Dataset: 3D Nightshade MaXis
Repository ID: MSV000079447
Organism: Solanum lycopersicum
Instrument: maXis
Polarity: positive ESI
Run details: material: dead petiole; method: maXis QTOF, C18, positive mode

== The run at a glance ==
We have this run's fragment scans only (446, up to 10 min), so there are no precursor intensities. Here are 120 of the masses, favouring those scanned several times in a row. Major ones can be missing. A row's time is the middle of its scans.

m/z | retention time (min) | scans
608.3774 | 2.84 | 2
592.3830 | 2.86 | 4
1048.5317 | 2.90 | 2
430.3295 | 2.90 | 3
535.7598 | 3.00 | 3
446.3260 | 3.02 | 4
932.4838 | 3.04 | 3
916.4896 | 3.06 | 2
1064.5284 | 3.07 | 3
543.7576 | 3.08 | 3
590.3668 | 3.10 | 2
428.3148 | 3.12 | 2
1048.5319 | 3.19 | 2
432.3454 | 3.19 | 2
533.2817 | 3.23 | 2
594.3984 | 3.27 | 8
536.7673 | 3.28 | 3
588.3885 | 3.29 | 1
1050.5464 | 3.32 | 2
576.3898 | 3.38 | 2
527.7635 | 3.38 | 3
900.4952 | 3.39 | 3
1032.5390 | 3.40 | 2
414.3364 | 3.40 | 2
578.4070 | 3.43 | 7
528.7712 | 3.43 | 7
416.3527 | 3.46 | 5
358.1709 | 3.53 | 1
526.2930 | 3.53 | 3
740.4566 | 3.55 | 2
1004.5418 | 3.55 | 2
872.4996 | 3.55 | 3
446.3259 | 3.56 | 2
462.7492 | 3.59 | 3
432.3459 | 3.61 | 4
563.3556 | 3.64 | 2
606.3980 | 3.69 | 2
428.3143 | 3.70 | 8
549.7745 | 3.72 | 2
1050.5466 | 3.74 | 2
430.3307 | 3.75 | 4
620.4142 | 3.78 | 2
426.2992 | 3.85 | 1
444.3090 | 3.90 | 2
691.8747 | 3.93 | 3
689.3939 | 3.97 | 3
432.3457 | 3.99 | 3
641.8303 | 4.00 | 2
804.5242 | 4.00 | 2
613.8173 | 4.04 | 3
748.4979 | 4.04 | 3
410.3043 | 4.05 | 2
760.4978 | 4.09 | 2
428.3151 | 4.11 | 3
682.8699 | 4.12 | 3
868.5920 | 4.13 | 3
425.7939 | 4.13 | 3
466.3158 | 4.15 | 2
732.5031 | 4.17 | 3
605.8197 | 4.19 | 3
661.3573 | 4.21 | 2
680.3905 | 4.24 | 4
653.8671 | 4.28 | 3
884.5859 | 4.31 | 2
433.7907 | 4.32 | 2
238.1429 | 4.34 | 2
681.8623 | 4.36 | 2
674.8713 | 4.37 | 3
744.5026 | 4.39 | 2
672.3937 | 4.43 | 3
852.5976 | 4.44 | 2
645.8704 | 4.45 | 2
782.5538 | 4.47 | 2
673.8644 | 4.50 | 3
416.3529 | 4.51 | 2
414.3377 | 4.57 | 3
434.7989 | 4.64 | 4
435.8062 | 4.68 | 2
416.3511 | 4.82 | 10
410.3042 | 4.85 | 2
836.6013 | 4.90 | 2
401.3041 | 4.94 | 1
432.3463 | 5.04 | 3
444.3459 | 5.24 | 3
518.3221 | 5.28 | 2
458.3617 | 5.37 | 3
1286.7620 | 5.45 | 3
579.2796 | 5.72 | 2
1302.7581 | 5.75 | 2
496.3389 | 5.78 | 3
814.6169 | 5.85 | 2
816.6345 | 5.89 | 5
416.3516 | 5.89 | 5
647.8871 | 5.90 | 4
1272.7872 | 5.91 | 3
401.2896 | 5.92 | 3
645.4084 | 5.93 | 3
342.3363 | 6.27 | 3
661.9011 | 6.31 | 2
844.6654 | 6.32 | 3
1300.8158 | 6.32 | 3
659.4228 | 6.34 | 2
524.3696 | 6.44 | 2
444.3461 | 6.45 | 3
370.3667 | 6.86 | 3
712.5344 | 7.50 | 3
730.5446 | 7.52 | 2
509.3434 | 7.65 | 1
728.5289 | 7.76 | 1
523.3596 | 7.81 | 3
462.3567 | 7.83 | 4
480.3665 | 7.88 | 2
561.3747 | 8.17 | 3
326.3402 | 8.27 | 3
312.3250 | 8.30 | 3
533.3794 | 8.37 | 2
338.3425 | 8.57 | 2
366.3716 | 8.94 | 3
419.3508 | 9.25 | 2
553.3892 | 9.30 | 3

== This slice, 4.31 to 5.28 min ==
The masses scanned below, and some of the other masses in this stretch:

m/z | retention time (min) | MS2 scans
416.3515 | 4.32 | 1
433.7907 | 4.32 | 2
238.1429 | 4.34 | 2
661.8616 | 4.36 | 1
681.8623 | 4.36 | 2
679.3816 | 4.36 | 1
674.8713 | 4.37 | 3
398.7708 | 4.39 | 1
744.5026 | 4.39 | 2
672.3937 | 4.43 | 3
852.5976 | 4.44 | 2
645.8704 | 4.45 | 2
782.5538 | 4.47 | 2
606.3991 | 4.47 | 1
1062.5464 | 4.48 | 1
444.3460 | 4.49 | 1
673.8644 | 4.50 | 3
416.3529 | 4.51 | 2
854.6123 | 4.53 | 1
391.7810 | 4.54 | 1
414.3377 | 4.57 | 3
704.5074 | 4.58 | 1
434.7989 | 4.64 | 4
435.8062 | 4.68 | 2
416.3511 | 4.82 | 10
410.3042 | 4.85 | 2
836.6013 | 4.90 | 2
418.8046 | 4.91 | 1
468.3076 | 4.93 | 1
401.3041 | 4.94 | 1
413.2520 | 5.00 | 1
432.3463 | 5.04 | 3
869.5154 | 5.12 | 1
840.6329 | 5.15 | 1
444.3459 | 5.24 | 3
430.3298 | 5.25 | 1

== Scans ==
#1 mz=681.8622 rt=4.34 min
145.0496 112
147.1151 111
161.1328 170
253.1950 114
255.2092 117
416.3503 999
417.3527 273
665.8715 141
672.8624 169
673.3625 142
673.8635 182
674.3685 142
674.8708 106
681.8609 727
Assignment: Formula: undetermined. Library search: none.

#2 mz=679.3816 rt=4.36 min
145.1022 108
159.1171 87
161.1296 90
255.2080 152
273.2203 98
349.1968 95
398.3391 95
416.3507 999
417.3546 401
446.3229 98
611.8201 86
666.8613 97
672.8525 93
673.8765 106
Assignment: Fragments with one fitting formula: 159.1171 C12H15+, 145.1022 C11H13+. Formula: undetermined. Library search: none.

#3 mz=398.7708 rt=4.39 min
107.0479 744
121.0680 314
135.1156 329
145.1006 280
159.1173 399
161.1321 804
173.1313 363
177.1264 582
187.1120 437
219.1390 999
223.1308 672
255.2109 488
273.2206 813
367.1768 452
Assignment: Fragments with one fitting formula: 159.1173 C12H15+. Formula: undetermined. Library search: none.

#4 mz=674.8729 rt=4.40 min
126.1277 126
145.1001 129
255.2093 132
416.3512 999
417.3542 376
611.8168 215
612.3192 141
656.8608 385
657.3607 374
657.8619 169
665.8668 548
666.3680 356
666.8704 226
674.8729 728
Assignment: Precursor loses H2O to 656.8608. Formula: undetermined. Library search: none.

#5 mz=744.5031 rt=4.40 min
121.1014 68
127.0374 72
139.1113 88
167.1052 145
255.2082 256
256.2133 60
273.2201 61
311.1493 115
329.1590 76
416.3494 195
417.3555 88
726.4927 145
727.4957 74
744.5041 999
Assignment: Precursor loses H2O to 726.4927. Fragments with one fitting formula: 121.1014 C9H13+. Formula: undetermined. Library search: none.

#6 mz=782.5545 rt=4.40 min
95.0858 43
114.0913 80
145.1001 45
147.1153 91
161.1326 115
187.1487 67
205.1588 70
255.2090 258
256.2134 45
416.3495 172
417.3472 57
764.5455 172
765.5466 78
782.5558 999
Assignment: Precursor loses H2O to 764.5455. Fragments with one fitting formula: 95.0858 C7H11+. Formula: undetermined. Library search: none.

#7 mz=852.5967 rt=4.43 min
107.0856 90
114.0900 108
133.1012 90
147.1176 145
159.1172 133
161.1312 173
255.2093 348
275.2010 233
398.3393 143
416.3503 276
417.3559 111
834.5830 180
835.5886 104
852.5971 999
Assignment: Precursor loses H2O to 834.5830. Fragments with one fitting formula: 159.1172 C12H15+, 133.1012 C10H13+, 107.0856 C8H11+. Formula: undetermined. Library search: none.

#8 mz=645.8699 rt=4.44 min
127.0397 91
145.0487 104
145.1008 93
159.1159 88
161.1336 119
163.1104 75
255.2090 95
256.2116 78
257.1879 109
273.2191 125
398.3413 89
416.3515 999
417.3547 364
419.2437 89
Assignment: Fragments with one fitting formula: 145.1008 C11H13+. Formula: undetermined. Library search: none.

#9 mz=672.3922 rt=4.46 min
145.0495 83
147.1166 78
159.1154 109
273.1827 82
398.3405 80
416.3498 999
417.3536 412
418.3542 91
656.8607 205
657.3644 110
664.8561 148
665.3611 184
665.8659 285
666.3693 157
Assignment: Formula: undetermined. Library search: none.

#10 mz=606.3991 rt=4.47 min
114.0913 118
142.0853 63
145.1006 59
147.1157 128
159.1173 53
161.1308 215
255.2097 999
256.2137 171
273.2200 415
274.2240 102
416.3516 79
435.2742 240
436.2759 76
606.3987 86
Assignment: Ion formula probably C34H56NO8+. Estimated probability 0.76. Class: Steroids and steroid derivatives.
Assigned peaks: 114.0913: C6H12NO+ | 142.0853: C7H12NO2+ | 145.1006: C11H13+ | 159.1173: C12H15+ | 435.2742: C25H39O6+ | 606.3987: C34H56NO8+ precursor

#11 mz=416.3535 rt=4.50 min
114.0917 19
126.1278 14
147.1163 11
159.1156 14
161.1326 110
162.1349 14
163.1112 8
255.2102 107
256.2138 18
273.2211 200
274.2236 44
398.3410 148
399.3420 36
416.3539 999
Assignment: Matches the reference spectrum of Tomatidine. Formula C27H45NO2, ion [M+H]+, structure CC1CCC2(NC1)OC1CC3C4CCC5CC(O)CCC5(C)C4CCC3(C)C1C2C. Belongs to Lipids and lipid-like molecules > Steroids and steroid derivatives.
Assigned peaks: 114.0917: C6H12NO+ | 159.1156: C12H15+ | 398.3410: C27H44NO+

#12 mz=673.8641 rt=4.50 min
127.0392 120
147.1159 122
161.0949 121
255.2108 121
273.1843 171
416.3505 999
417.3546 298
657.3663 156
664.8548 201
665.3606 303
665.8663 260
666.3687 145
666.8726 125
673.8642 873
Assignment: Formula: undetermined. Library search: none.

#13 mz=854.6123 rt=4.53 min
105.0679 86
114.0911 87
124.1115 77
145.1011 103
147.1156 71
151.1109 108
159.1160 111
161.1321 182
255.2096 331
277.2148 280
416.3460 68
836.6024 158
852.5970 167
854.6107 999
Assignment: Precursor loses H2O to 836.6024. Fragments with one fitting formula: 145.1011 C11H13+. Formula: undetermined. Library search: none.

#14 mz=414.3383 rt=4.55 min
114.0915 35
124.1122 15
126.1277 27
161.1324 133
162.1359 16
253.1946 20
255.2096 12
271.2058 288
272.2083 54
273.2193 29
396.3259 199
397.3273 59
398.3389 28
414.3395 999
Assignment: Tentative: Solasodine (C27H43NO2, [M+H]+), CC1CCC2(NC1)OC1CC3C4CC=C5CC(O)CCC5(C)C4CCC3(C)C1C2C, or a close isomer. Belongs to Lipids and lipid-like molecules > Steroids and steroid derivatives.
Assigned peaks: 253.1946: C19H25+ | 271.2058: C19H27O+ | 396.3259: C27H42NO+ | 414.3395: C27H44NO2+ precursor

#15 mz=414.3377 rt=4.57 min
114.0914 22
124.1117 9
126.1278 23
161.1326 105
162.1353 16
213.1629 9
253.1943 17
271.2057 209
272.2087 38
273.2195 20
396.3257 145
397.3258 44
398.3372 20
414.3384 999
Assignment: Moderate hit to Solasodine, CC1CCC2(NC1)OC1CC3C4CC=C5CC(O)CCC5(C)C4CCC3(C)C1C2C; C27H43NO2 as [M+H]+. The formula is firmer than the structure. Class: Lipids and lipid-like molecules / Steroids and steroid derivatives.
Assigned peaks: 253.1943: C19H25+ | 271.2057: C19H27O+ | 396.3257: C27H42NO+ | 414.3384: C27H44NO2+ precursor

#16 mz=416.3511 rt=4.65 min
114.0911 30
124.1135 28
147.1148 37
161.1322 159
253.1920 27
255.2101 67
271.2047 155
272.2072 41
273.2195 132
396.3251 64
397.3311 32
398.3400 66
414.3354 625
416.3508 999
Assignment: The ion is C27H46NO2+.

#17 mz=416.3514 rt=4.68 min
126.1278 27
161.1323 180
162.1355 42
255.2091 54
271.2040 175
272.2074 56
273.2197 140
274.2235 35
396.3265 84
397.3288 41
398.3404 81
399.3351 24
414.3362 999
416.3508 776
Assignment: The ion is C27H46NO2+.

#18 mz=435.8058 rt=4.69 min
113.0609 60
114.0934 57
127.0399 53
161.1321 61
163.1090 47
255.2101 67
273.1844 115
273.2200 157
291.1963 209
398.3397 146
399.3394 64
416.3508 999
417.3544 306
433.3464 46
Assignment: Fragments with one fitting formula: 113.0609 C6H9O2+. Formula: undetermined. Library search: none.

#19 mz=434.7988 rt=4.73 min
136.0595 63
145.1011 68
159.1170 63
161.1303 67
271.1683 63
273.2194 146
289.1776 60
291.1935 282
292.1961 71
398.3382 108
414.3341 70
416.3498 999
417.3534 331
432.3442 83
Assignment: Fragments with one fitting formula: 159.1170 C12H15+, 145.1011 C11H13+. Formula: undetermined. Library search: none.

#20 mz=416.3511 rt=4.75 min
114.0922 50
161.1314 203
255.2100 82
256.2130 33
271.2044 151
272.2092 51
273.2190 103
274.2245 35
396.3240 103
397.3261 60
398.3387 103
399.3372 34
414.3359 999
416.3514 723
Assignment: The ion is C27H46NO2+.

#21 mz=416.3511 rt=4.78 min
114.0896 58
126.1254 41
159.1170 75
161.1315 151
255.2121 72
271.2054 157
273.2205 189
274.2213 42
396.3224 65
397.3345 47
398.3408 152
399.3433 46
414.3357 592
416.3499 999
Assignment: The ion is C27H46NO2+. Estimated probability 1.00. Class: Steroids and steroid derivatives.
Assigned peaks: 159.1170: C12H15+ | 271.2054: C19H27O+ | 398.3408: C27H44NO+

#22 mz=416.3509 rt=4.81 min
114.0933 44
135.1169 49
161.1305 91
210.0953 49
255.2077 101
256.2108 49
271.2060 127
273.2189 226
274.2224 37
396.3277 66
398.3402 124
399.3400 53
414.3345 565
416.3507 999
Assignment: The ion is C27H46NO2+.

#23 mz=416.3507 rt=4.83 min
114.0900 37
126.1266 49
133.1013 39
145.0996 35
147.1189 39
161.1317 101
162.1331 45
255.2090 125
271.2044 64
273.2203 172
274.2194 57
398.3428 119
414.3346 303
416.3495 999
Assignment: The ion is C27H46NO2+. Estimated probability 1.00. Class: Steroids and steroid derivatives.
Assigned peaks: 114.0900: C6H12NO+ | 133.1013: C10H13+ | 271.2044: C19H27O+ | 398.3428: C27H44NO+

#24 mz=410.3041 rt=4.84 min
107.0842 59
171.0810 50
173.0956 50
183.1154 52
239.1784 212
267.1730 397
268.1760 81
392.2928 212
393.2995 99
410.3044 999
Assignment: C27H40NO2+; most likely C27H39NO2 as [M+H]+. No structure assigned. Estimated probability 0.96. Class: Steroids and steroid derivatives.
Assigned peaks: 107.0842: C8H11+ | 171.0810: C12H11O+ | 173.0956: C12H13O+ | 183.1154: C14H15+ | 239.1784: C18H23+ | 267.1730: C19H23O+ | 392.2928: C27H38NO+ | 410.3044: C27H40NO2+ precursor

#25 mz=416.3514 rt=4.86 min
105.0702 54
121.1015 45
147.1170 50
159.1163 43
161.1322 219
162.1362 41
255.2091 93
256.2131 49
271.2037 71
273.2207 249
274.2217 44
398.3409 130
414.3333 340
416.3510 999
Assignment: The ion is C27H46NO2+. Estimated probability 1.00. Class: Steroids and steroid derivatives.
Assigned peaks: 105.0702: C8H9+ | 121.1015: C9H13+ | 159.1163: C12H15+ | 271.2037: C19H27O+ | 398.3409: C27H44NO+

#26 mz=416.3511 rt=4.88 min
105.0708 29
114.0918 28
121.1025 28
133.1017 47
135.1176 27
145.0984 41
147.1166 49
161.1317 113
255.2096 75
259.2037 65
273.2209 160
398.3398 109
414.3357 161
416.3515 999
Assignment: The ion is C27H46NO2+. Estimated probability 1.00. Class: Steroids and steroid derivatives.
Assigned peaks: 105.0708: C8H9+ | 114.0918: C6H12NO+ | 133.1017: C10H13+ | 135.1176: C10H15+ | 259.2037: C18H27O+ | 398.3398: C27H44NO+

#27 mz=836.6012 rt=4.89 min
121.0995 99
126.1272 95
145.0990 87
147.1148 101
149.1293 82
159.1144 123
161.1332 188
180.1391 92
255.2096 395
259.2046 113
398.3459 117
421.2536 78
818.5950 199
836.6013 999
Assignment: Ion formula probably C51H82NO8+. Estimated probability 0.70.
Assigned peaks: 180.1391: C11H18NO+ | 259.2046: C18H27O+ | 421.2536: C31H33O+ | 818.5950: C51H80NO7+ | 836.6013: C51H82NO8+ precursor

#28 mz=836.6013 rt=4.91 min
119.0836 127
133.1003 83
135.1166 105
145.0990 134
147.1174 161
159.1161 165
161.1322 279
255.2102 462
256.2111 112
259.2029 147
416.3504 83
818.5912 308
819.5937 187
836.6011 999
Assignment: Ion formula probably C51H82NO8+. Estimated probability 0.70.
Assigned peaks: 133.1003: C10H13+ | 135.1166: C10H15+ | 159.1161: C12H15+ | 818.5912: C51H80NO7+ | 836.6011: C51H82NO8+ precursor

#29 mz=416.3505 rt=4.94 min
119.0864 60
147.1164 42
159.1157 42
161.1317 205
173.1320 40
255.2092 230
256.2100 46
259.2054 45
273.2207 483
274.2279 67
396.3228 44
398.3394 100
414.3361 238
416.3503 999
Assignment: The ion is C27H46NO2+. Estimated probability 1.00. Class: Steroids and steroid derivatives.
Assigned peaks: 119.0864: C9H11+ | 159.1157: C12H15+ | 173.1320: C13H17+ | 259.2054: C18H27O+ | 398.3394: C27H44NO+

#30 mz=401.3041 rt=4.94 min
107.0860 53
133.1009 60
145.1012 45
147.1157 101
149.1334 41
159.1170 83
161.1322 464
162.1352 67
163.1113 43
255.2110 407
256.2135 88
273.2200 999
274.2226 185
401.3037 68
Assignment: C26H41O3+; most likely C26H40O3 as [M+H]+. No structure assigned. Estimated probability 0.87. Class: Steroids and steroid derivatives.
Chance of each structure for C26H40O3 [M+H]+: CC=C=CC1(O)OC2CC3C4CCC5CC(O)CCC5(C)C4CCC3(C)C2C1C (0.08) | CC12CCC(=O)CC1CCC1C2CCC2(C)C(OC(=O)C3CCCCC3)CCC12 (0.08) | CC1C2C(CC3C4CCC5CC(O)CCC5(C)C4CCC32C)OC12CCC=CO2 (in silico) (0.07) | C=CCCCCC(=O)OC1CCC2(C)C(CCC3C4CCC(=O)C4(C)CCC32)C1 (0.03) | none of these (0.74)
Assigned peaks: 107.0860: C8H11+ | 133.1009: C10H13+ | 145.1012: C11H13+ | 149.1334: C11H17+ | 159.1170: C12H15+ | 163.1113: C11H15O+ | 401.3037: C26H41O3+ precursor

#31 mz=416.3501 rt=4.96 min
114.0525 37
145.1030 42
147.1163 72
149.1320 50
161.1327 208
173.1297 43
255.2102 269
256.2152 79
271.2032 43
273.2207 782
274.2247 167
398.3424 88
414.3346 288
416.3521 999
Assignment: The ion is C27H46NO2+. Estimated probability 1.00. Class: Steroids and steroid derivatives.
Assigned peaks: 149.1320: C11H17+ | 271.2032: C19H27O+ | 398.3424: C27H44NO+

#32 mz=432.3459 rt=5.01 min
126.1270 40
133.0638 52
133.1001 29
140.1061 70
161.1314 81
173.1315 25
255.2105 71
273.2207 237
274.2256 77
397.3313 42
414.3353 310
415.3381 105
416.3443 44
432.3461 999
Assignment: C27H46NO3+; most likely C27H45NO3 as [M+H]+. No structure assigned. Estimated probability 0.96. Class: Steroids and steroid derivatives.
Chance of each structure for C27H45NO3 [M+H]+: CC1CNC2(OC3CC4C5CCC6CC(O)CCC6(C)C5CCC4(C)C3C2C)C(O)C1 (0.09) | CC1CNC2C(C)C3C(CC4C5CCC6CC(O)CCC6(C)C5CCC43C)OC2(O)C1 (0.04) | CC1CNC2(CC1O)OC1CC3C4CCC5CC(O)CCC5(C)C4CCC3(C)C1C2C (0.04) | none of these (0.83)
Assigned peaks: 133.0638: C9H9O+ | 133.1001: C10H13+ | 140.1061: C8H14NO+ | 173.1315: C13H17+ | 414.3353: C27H44NO2+ | 432.3461: C27H46NO3+ precursor

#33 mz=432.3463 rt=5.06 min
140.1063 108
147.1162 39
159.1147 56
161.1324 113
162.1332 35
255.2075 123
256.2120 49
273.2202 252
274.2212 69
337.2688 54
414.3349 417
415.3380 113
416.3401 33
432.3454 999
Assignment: Ion formula probably C27H46NO3+. This spectrum alone may not be enough to confirm it. Estimated probability 0.62.
Assigned peaks: 140.1063: C8H14NO+ | 414.3349: C27H44NO2+ | 432.3454: C27H46NO3+ precursor

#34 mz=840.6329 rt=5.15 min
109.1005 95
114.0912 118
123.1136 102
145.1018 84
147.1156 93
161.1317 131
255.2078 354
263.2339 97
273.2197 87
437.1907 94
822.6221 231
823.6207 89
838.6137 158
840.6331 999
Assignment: Precursor loses H2O to 822.6221. Fragments with one fitting formula: 145.1018 C11H13+. Formula: undetermined. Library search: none.

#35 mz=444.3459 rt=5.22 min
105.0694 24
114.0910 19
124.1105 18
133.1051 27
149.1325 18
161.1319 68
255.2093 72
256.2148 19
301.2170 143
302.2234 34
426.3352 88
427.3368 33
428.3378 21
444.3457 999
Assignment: The ion is C28H46NO3+. Estimated probability 0.99. Class: Steroids and steroid derivatives.
Assigned peaks: 105.0694: C8H9+ | 114.0910: C6H12NO+ | 149.1325: C11H17+ | 301.2170: C20H29O2+ | 426.3352: C28H44NO2+ | 444.3457: C28H46NO3+ precursor

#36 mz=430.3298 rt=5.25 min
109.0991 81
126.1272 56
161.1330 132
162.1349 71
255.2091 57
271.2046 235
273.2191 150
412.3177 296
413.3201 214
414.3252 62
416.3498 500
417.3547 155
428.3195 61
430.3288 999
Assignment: Ion formula probably C27H44NO3+.

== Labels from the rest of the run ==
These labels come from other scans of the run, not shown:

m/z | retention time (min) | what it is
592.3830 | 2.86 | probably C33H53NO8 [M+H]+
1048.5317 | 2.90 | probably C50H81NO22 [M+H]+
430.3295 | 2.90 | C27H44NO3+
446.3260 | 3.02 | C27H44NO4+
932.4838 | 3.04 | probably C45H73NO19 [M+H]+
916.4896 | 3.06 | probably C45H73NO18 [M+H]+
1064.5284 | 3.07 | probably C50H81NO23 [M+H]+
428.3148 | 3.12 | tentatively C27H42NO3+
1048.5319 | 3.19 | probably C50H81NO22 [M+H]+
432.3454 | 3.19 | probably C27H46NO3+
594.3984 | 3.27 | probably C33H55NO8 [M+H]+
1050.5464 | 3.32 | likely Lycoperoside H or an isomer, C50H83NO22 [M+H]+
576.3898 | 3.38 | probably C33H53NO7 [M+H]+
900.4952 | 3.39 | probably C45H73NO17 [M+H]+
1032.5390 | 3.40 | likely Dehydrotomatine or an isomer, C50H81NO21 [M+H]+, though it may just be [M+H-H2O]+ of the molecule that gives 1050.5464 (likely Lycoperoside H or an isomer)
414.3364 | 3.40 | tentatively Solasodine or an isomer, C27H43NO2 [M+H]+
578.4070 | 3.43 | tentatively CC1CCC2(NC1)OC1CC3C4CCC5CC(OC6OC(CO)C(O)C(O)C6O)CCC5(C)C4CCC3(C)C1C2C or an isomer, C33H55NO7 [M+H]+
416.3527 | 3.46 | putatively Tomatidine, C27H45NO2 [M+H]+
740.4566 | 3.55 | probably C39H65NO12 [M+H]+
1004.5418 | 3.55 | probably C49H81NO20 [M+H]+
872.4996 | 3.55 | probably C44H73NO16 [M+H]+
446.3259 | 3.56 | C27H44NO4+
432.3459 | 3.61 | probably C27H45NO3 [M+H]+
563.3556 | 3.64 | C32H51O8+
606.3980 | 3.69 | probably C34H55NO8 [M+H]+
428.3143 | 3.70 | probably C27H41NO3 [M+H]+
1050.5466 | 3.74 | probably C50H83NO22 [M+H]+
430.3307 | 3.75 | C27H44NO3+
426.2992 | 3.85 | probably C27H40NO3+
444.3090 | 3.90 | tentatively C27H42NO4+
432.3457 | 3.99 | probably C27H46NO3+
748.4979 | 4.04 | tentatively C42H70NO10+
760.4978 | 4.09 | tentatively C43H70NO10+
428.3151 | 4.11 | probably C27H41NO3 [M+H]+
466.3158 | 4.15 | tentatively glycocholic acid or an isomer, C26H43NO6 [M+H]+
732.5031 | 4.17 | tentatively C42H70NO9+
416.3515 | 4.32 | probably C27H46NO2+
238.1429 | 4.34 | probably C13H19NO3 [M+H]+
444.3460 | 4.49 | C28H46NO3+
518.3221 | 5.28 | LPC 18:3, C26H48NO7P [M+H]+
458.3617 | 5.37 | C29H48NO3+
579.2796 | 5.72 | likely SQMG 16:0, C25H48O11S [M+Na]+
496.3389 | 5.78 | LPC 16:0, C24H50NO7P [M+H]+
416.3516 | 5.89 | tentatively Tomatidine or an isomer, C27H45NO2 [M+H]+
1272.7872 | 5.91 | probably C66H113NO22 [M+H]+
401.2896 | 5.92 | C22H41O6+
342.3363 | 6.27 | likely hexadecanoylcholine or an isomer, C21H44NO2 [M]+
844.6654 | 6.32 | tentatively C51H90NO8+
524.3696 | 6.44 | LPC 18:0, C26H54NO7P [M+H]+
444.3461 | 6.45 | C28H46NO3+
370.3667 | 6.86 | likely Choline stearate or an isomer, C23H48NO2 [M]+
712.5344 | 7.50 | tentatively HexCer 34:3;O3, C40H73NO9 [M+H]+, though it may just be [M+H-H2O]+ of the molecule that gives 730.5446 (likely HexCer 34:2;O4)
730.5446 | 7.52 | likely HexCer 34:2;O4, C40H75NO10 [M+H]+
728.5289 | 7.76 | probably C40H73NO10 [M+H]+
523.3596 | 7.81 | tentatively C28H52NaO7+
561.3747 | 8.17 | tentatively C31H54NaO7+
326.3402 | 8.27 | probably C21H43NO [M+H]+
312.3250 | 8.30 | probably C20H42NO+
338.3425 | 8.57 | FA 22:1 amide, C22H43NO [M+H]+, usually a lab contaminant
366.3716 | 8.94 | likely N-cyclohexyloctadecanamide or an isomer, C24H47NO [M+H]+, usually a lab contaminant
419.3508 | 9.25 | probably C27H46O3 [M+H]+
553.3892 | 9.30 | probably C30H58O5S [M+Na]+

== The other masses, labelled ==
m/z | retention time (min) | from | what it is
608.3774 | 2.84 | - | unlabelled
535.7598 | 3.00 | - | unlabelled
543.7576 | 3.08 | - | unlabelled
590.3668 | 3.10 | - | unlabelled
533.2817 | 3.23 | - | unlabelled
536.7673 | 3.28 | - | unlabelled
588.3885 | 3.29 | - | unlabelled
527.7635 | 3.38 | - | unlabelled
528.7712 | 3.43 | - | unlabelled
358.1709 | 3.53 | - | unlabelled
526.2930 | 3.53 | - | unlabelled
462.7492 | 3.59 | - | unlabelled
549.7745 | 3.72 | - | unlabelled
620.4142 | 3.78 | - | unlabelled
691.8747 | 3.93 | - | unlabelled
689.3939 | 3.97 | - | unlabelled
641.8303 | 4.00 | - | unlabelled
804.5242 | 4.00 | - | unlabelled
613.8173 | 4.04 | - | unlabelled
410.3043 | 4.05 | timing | probably [M+H-H2O]+ of the molecule that gives 428.3151 (C27H41NO3)
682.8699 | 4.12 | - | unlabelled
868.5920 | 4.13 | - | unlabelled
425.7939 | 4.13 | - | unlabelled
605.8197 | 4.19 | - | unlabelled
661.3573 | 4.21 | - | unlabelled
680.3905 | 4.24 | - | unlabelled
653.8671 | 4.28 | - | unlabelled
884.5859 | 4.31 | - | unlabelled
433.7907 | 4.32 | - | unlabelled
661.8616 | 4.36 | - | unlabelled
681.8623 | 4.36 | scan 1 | unlabelled
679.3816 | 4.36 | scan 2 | unlabelled
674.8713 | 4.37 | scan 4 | unlabelled
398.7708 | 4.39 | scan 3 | unlabelled
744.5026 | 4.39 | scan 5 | unlabelled
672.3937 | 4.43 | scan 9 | unlabelled
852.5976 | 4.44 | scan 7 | unlabelled
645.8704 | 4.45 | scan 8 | unlabelled
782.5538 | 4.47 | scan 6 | unlabelled
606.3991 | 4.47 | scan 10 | tentatively C34H56NO8+
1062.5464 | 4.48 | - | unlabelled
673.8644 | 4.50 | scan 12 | unlabelled
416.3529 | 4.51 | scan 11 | putatively Tomatidine, C27H45NO2 [M+H]+
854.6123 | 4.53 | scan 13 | unlabelled
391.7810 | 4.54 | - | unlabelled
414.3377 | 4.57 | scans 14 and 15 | tentatively Solasodine or an isomer, C27H43NO2 [M+H]+
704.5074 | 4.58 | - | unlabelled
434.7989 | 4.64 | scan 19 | unlabelled
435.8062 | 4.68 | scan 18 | unlabelled
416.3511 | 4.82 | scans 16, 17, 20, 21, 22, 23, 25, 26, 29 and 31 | probably C27H46NO2+
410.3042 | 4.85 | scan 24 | probably C27H39NO2 [M+H]+
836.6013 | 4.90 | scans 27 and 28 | tentatively C51H82NO8+
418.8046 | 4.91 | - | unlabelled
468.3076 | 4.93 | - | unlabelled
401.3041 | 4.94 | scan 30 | probably C26H40O3 [M+H]+
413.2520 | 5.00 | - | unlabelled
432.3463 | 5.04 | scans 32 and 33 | probably C27H45NO3 [M+H]+
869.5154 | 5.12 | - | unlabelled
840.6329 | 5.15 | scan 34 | unlabelled
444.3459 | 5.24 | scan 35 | C28H46NO3+
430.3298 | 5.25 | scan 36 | tentatively C27H44NO3+
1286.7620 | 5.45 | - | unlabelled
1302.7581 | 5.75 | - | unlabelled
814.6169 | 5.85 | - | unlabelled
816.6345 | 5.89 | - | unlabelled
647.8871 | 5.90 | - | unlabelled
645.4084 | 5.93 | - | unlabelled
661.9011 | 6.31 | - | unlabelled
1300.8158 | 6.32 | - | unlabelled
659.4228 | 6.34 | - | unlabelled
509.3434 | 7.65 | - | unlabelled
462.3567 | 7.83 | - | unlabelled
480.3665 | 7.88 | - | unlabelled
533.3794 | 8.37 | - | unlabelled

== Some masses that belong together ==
- At 4.11 min, 2 masses probably come from one molecule, C27H41NO3: 428.3151 [M+H]+ and 410.3043 [M+H-H2O]+.